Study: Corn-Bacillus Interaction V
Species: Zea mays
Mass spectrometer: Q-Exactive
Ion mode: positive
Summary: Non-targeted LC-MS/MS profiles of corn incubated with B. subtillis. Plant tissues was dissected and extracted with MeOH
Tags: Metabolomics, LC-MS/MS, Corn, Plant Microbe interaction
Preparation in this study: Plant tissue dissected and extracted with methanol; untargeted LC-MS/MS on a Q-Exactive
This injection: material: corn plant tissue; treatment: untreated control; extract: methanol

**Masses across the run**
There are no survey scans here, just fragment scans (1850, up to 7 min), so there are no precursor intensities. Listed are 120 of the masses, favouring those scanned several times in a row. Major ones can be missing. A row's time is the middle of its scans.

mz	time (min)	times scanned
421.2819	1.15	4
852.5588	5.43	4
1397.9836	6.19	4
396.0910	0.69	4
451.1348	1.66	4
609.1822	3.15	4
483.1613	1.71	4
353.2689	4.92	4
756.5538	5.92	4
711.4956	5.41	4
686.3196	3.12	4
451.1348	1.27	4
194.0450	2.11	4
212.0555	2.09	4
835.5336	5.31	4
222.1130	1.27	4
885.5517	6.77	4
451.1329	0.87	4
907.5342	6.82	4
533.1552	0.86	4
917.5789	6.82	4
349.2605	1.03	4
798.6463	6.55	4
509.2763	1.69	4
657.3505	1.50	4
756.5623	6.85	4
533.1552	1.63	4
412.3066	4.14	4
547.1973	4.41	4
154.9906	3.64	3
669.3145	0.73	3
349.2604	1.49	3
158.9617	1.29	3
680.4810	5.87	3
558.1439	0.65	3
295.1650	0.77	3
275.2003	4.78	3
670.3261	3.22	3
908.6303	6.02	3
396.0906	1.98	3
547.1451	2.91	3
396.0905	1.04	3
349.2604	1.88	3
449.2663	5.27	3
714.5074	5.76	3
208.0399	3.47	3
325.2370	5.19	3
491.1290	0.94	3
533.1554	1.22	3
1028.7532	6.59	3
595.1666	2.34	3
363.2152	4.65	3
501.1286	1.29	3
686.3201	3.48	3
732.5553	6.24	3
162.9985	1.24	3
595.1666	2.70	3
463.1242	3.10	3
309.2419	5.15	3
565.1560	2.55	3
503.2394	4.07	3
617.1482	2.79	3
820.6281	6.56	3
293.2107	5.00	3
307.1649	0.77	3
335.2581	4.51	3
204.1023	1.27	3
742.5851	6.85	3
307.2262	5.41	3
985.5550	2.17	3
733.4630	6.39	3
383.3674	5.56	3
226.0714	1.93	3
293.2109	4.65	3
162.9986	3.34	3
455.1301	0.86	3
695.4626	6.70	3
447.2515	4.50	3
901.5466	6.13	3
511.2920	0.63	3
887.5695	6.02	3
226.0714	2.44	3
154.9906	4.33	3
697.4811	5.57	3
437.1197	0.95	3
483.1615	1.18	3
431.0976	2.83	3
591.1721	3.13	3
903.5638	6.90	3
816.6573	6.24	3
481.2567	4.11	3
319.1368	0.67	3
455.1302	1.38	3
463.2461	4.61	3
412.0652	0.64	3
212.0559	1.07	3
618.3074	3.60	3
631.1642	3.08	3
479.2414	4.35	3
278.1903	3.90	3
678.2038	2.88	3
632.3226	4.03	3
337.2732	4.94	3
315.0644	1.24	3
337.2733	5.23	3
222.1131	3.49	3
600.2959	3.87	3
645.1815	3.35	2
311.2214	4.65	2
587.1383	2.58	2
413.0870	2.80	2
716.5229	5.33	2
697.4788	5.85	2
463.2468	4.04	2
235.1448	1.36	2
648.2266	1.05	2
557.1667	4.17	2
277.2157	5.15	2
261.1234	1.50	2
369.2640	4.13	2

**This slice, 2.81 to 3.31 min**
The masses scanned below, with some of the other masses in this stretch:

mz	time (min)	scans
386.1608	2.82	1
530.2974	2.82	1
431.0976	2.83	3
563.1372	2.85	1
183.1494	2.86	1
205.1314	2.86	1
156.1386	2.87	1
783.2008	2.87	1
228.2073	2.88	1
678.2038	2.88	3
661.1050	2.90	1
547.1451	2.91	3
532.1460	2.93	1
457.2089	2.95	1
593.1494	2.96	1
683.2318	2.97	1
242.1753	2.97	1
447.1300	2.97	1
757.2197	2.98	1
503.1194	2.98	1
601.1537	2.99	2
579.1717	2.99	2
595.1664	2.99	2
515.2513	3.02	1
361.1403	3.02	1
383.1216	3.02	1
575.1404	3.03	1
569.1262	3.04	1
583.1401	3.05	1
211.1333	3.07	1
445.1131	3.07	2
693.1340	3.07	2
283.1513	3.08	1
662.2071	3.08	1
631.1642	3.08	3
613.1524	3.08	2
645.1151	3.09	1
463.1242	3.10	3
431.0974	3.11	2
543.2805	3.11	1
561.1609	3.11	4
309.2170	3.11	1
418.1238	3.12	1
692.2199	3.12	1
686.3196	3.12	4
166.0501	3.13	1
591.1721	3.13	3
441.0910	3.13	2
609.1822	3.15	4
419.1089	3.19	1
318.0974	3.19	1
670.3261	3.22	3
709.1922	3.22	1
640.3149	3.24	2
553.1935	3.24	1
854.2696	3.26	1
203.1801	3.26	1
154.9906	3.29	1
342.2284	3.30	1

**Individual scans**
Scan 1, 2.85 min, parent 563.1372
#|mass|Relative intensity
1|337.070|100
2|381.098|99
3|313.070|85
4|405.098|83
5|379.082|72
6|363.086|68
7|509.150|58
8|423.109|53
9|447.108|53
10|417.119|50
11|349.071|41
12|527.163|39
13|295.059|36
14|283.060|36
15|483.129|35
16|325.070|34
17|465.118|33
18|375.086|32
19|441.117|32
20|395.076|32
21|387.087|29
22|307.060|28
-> Mass differences fit HCl to 527.163.

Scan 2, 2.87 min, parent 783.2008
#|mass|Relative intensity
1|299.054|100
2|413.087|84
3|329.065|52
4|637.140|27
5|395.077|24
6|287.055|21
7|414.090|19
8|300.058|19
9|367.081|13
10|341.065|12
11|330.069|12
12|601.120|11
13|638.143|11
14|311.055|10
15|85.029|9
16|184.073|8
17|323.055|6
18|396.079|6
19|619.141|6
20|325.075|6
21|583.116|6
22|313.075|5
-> Mass differences fit C6H10O4 to 637.140. Likely formula C34H38O21 ([M+H]+, ion C34H39O21+).

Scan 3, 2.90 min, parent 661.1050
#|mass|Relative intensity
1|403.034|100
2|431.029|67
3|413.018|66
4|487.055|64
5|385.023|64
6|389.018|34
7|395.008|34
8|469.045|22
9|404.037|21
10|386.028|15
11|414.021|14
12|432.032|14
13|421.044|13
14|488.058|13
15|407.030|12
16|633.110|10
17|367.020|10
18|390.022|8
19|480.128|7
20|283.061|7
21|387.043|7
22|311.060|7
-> Mass differences fit CO to 633.110. Tentative formulas, best first: C29H25O18+, score 0.44.

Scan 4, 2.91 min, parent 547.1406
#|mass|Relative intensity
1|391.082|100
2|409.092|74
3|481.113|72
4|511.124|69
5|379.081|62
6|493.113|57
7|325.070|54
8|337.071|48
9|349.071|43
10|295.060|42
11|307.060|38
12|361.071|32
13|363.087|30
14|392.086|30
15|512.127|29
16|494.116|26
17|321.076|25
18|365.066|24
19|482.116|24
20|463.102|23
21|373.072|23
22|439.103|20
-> The ion is C26H27O13+. Class: Flavonoids.

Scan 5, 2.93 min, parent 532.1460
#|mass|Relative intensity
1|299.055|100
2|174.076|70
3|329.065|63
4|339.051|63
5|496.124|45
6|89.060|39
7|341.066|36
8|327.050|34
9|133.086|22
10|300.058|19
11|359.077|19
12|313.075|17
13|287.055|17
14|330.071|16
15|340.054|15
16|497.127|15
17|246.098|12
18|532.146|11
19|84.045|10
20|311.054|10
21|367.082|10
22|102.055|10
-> Mass differences fit 2 H2O to 496.124, C8H13NO5 to 329.065. Likely formula C25H25NO12 ([M+H]+, ion C25H26NO12+).

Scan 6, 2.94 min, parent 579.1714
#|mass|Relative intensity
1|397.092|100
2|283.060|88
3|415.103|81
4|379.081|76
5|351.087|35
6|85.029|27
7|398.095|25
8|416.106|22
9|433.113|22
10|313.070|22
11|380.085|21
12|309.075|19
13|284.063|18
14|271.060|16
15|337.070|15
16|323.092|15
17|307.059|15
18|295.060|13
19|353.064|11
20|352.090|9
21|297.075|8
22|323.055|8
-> Mass differences fit C6H10O4 to 433.113. Likely isovitexin 2''-O-rhamnoside, CC1OC(OC2C(c3c(O)cc4oc(-c5ccc(O)cc5)cc(=O)c4c3O)OC(CO)C(O)C2O)C(O)C(O)C1O or a close isomer (C27H30O14, [M+H]+).

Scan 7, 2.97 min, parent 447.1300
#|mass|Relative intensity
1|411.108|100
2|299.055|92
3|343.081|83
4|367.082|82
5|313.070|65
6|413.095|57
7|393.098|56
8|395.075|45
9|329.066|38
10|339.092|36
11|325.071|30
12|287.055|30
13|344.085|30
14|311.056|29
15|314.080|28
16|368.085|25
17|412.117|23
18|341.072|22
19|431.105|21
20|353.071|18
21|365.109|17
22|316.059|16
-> Mass differences fit 2 H2O to 411.108, 3 H2O to 393.098. Tentative composition C22H23O10+. This scan alone may not settle the call.

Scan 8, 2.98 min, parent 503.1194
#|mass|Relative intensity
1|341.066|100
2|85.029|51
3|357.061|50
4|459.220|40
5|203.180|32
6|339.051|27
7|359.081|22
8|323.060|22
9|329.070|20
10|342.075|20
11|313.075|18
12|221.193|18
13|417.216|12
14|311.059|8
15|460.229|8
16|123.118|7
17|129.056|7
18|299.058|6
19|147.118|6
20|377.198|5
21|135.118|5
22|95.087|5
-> Mass differences fit C6H10O4 to 357.061, C6H10O5 to 341.066. Tentative composition C24H23O12+.

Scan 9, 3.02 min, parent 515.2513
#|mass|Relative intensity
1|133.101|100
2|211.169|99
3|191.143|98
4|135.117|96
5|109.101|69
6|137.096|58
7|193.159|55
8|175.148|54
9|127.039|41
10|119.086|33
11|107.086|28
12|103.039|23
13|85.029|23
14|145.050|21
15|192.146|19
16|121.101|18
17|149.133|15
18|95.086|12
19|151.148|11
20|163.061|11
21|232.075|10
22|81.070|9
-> Mass differences fit C12H20O10 to 191.143. Likely formula C25H38O11 ([M+H]+, ion C25H39O11+).
Candidates for C25H38O11 [M+H]+, with the chance of each:
  CC1=CC(=O)CC(C)(C)C1C=CC(C)OC1OC(CO)C(O)C(OC(=O)CC(C)(O)CC(=O)O)C1O (in silico): 8%
  CC1=CC(=O)CC(C)(C)C1C=CC(C)OC1OC(COC(=O)CC(C)(O)CC(=O)O)C(O)C(O)C1O (in silico): 7%
  none of these: 85%

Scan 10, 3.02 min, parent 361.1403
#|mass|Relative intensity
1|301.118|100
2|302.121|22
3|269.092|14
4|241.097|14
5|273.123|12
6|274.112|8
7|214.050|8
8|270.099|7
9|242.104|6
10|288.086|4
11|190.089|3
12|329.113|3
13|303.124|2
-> Mass differences fit C2H4O2 to 301.118. Tentative formulas, best first: C18H21N2O6+, score 0.37.

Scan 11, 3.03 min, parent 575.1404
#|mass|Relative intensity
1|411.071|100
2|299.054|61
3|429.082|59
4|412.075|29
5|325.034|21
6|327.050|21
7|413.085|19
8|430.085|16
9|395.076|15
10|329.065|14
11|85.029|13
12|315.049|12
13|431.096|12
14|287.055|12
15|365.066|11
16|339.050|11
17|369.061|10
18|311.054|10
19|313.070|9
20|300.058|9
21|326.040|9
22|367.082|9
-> Mass differences fit C6H10O4 to 429.082, C6H10O5 to 413.085, C6H12O6 to 395.076. Likely formula C27H26O14 ([M+H]+, ion C27H27O14+).

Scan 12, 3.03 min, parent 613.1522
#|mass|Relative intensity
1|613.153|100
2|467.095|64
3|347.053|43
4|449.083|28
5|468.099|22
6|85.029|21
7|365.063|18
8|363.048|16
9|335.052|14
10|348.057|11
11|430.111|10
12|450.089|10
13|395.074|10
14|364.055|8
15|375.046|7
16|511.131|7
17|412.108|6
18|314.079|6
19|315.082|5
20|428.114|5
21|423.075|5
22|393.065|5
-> Mass differences fit C6H10O4 to 467.095. Tentatively 3'-O-Methylmaysin, COc1cc(-c2cc(=O)c3c(O)c(C4OC(C)C(=O)C(O)C4OC4OC(C)C(O)C(O)C4O)c(O)cc3o2)ccc1O or a related isomer (C28H30O14, [M+Na]+).

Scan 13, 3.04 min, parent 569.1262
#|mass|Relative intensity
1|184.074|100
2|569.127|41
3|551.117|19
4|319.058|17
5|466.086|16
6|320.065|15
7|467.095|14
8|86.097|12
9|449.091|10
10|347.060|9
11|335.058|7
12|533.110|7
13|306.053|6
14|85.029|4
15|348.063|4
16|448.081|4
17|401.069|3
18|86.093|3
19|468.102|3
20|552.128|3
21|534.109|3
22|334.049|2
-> Mass differences fit H2O to 551.117. Fragments with one fitting formula: 86.097 C5H12N+.

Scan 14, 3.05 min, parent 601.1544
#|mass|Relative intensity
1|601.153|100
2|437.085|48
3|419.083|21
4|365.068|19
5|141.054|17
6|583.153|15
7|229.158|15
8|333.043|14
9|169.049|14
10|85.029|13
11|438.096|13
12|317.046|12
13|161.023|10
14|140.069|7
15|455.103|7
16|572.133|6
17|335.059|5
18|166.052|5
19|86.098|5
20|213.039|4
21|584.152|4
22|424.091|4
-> Comes out with scan 6, and the two masses fit one molecule, C27H30O14, as [M+H]+ there and [M+Na]+ here. Without that clue: Tentatively Vitexin-2''-O-rhamnoside, CC1OC(OC2C(c3c(O)cc(O)c4c(=O)cc(-c5ccc(O)cc5)oc34)OC(CO)C(O)C2O)C(O)C(O)C1O or a related isomer (C27H30O14, [M+Na]+). Class: Flavonoids.
Candidates for C27H30O14 [M+Na]+, with the chance of each:
  Vitexin-2''-O-rhamnoside, CC1OC(OC2C(c3c(O)cc(O)c4c(=O)cc(-c5ccc(O)cc5)oc34)OC(CO)C(O)C2O)C(O)C(O)C1O: 10%
  isovitexin 2''-O-rhamnoside, CC1OC(OC2C(c3c(O)cc4oc(-c5ccc(O)cc5)cc(=O)c4c3O)OC(CO)C(O)C2O)C(O)C(O)C1O: 7%
  none of these: 83%

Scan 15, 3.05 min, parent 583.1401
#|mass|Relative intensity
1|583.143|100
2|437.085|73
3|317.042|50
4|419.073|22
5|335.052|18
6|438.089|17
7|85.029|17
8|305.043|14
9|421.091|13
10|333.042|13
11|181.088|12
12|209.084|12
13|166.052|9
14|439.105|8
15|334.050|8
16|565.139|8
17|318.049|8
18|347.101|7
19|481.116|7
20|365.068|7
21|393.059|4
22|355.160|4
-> Mass differences fit C6H10O4 to 437.085. Likely formula C27H28O13 ([M+Na]+, ion C27H28NaO13+).
Candidates for C27H28O13 [M+Na]+, with the chance of each:
  Apimaysin, CC1OC(c2c(O)cc3oc(-c4ccc(O)cc4)cc(=O)c3c2O)C(OC2OC(C)C(O)C(O)C2O)C(O)C1=O: 28%
  CC1OC(c2c(O)cc(O)c3c(=O)cc(-c4ccc(O)cc4)oc23)C(OC2OC(C)C(O)C(O)C2O)C(O)C1=O (in silico): 6%
  none of these: 66%

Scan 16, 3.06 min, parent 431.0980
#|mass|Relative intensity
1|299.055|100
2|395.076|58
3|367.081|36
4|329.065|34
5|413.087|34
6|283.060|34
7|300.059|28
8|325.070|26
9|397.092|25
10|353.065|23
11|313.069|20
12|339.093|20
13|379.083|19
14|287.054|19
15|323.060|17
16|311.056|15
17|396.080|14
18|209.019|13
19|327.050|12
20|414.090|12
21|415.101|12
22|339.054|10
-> Mass differences fit H2O to 413.087, 2 H2O to 395.076, CH2O2 + H2O to 367.081, C5H8O4 to 299.055. Likely formula C21H18O10 ([M+H]+, ion C21H19O10+). Class: Flavonoids.
Candidates for C21H18O10 [M+H]+, with the chance of each:
  Derhamnosylmaysin, CC1OC(c2c(O)cc3oc(-c4ccc(O)c(O)c4)cc(=O)c3c2O)C(O)C(O)C1=O: 12%
  none of these: 88%

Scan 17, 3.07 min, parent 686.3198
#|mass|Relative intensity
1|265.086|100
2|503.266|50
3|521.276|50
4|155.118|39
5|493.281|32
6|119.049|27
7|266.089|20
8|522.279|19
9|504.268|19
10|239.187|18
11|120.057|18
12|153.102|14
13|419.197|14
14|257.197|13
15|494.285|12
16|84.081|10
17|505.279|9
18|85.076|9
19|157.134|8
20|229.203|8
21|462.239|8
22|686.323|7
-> Fragments with one fitting formula: 85.076 C4H9N2+, 84.081 C5H10N+.

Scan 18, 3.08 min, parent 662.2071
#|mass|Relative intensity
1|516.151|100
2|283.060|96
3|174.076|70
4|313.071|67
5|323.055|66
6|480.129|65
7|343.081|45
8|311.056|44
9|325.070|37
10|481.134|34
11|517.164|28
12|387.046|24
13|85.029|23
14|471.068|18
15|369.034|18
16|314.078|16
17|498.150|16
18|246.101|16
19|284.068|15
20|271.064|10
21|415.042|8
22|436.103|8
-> Mass differences fit C6H10O4 to 516.151. Likely formula C31H35NO15 ([M+H]+, ion C31H36NO15+).

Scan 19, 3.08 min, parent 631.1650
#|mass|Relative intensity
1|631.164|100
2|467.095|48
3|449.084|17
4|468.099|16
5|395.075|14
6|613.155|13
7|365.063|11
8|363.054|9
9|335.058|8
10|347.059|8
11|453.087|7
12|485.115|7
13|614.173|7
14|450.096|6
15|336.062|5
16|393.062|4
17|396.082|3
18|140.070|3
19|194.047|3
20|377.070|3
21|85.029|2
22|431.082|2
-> Mass differences fit H2O to 613.155. Tentatively COc1cc(-c2cc(=O)c3c(O)c(C4OC(CO)C(O)C(O)C4OC4OC(C)C(O)C(O)C4O)c(O)cc3o2)ccc1O or a related isomer (C28H32O15, [M+Na]+).

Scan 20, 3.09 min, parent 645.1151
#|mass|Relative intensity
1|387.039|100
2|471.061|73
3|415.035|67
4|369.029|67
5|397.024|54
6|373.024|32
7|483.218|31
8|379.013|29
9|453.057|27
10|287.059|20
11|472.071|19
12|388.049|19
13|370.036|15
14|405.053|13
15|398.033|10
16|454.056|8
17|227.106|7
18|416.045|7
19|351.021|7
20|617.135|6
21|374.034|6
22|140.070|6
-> No annotation.

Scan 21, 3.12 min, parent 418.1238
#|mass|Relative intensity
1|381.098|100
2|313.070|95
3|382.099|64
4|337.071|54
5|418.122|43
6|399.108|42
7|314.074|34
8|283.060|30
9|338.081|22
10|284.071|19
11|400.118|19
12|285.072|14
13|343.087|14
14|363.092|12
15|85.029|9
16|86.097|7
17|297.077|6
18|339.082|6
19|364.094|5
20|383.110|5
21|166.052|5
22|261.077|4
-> Fragments with one fitting formula: 86.097 C5H12N+, 85.029 C4H5O2+.

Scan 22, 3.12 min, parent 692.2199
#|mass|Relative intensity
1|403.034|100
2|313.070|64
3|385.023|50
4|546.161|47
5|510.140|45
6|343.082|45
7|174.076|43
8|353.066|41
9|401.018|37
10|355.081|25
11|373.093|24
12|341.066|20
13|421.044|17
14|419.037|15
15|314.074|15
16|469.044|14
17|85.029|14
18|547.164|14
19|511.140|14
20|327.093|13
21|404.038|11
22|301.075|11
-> Mass differences fit C6H10O4 to 546.161. Likely formula C32H37NO16 ([M+H]+, ion C32H38NO16+).

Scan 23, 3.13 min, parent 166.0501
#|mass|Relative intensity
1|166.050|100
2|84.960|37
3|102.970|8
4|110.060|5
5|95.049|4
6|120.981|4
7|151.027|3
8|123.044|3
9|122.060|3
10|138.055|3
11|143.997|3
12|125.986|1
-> Probably not a sample metabolite as such: calcium adduct ion, CaC2H12N3O3+.

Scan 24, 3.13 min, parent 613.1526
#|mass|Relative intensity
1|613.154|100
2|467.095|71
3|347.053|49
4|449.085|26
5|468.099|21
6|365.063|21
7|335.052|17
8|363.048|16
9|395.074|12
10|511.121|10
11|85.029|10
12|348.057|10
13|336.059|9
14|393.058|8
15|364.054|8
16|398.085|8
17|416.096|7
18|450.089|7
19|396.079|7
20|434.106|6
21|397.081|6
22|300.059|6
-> Mass differences fit C6H10O4 to 467.095. Likely formula C28H30O14 ([M+Na]+, ion C28H30NaO14+).

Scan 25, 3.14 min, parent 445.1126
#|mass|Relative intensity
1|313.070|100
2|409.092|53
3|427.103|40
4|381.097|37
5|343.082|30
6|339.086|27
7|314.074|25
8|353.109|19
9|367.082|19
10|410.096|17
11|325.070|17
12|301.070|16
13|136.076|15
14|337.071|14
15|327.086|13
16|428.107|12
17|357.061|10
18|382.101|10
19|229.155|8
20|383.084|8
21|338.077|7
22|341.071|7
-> Mass differences fit H2O to 427.103, 2 H2O to 409.092, CH2O2 + H2O to 381.097, C5H8O4 to 313.070. Likely formula C22H20O10 ([M+H]+, ion C22H21O10+).

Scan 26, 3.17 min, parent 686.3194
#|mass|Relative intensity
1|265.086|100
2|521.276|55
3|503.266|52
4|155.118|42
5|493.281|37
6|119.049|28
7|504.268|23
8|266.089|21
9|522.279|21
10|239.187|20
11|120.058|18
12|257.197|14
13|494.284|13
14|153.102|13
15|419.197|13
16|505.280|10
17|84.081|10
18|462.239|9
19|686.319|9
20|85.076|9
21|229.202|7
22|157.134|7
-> Fragments with one fitting formula: 85.076 C4H9N2+, 84.081 C5H10N+.

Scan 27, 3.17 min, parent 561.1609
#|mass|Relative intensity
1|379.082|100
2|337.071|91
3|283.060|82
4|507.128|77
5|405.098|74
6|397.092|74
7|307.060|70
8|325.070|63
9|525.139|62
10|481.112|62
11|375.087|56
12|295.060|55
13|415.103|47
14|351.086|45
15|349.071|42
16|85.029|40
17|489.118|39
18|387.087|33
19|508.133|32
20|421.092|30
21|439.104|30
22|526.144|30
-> Comes out with scan 15, and together they fit one molecule, C27H28O13, as [M+Na]+ there and [M+H]+ here. Mass differences fit 2 H2O to 525.139, 3 H2O to 507.128, C6H10O4 to 415.103. Likely cassiaoccidentalin A, CC1OC(c2c(O)cc3oc(-c4ccc(O)cc4)cc(=O)c3c2O)C(OC2OC(C)C(O)C(O)C2O)C(=O)C1O or a close isomer (C27H28O13, [M+H]+).

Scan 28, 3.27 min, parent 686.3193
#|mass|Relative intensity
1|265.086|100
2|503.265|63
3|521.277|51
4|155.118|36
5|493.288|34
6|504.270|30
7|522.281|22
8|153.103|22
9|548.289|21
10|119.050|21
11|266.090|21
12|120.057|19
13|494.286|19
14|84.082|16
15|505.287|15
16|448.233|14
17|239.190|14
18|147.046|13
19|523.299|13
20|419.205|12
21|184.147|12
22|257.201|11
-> Fragments with one fitting formula: 155.118 C8H15N2O+, 153.103 C8H13N2O+, 84.082 C5H10N+.

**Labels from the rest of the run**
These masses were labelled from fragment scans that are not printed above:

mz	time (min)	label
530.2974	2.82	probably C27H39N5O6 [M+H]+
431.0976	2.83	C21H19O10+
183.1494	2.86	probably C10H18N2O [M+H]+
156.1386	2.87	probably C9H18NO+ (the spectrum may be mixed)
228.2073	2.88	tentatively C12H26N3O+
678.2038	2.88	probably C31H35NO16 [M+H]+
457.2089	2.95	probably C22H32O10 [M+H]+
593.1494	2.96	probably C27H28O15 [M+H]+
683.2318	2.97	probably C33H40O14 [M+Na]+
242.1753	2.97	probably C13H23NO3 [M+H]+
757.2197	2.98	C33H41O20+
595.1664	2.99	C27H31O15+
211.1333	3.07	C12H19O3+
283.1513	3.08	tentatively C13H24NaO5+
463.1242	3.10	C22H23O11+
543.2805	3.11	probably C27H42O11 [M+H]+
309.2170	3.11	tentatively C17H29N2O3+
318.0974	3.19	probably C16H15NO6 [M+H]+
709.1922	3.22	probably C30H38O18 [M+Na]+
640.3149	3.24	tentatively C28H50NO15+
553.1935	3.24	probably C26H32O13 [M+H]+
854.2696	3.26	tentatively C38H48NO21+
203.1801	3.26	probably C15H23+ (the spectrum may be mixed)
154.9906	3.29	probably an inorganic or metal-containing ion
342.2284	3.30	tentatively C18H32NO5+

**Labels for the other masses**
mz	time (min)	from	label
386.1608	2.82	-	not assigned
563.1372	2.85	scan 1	not assigned
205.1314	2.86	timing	probably [M+Na]+ of the molecule that gives 183.1494 (C10H18N2O)
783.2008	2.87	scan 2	probably C34H38O21 [M+H]+
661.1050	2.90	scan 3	not assigned
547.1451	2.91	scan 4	C26H27O13+
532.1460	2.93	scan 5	probably C25H25NO12 [M+H]+
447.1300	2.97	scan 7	tentatively C22H23O10+
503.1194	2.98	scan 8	tentatively C24H23O12+
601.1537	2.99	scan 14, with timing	tentatively Vitexin-2''-O-rhamnoside or an isomer, C27H30O14 [M+Na]+, though it may just be [M+Na]+ of the molecule that gives 579.1717 (likely isovitexin 2''-O-rhamnoside or an isomer)
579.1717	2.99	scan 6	likely isovitexin 2''-O-rhamnoside or an isomer, C27H30O14 [M+H]+
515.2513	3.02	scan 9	probably C25H38O11 [M+H]+
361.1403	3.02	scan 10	not assigned
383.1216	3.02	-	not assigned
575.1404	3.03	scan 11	probably C27H26O14 [M+H]+
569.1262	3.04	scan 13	not assigned
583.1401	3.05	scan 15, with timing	probably [M+Na]+ of the molecule that gives 561.1609 (likely cassiaoccidentalin A or an isomer)
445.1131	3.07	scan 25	probably C22H20O10 [M+H]+
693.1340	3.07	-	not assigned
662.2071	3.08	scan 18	probably C31H35NO15 [M+H]+
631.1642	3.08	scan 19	tentatively COc1cc(-c2cc(=O)c3c(O)c(C4OC(CO)C(O)C(O)C4OC4OC(C)C(O)C(O)C4O)c(O)cc3o2)ccc1O or an isomer, C28H32O15 [M+Na]+
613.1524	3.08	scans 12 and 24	tentatively 3'-O-Methylmaysin or an isomer, C28H30O14 [M+Na]+
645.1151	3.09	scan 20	not assigned
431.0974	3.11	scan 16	probably C21H18O10 [M+H]+
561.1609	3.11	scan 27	likely cassiaoccidentalin A or an isomer, C27H28O13 [M+H]+
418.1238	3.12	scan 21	not assigned
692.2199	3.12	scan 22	probably C32H37NO16 [M+H]+
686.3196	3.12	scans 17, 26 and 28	not assigned
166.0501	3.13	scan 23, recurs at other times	probably a calcium adduct ion (perhaps background, or a peak's tail)
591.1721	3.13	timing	probably [M+H]+ of the molecule that gives 613.1524 (tentatively 3'-O-Methylmaysin or an isomer)
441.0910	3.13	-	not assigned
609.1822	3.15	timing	probably [M+H]+ of the molecule that gives 631.1642 (C28H32O15)
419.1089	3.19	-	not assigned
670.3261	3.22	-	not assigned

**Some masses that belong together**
- At 2.86 min, 2 masses probably come from one molecule, C10H18N2O: 183.1494 [M+H]+ and 205.1314 [M+Na]+.
- At 3.08 min, 2 masses probably come from one molecule, tentatively COc1cc(-c2cc(=O)c3c(O)c(C4OC(CO)C(O)C(O)C4OC4OC(C)C(O)C(O)C4O)c(O)cc3o2)ccc1O or an isomer (C28H32O15): 631.1642 [M+Na]+ and 609.1822 [M+H]+.
- At 3.08 min, 2 masses probably come from one molecule, tentatively 3'-O-Methylmaysin or an isomer (C28H30O14): 613.1524 [M+Na]+ and 591.1721 [M+H]+.
- At 3.11 min, 2 masses probably come from one molecule, likely cassiaoccidentalin A or an isomer (C27H28O13): 561.1609 [M+H]+ and 583.1401 [M+Na]+.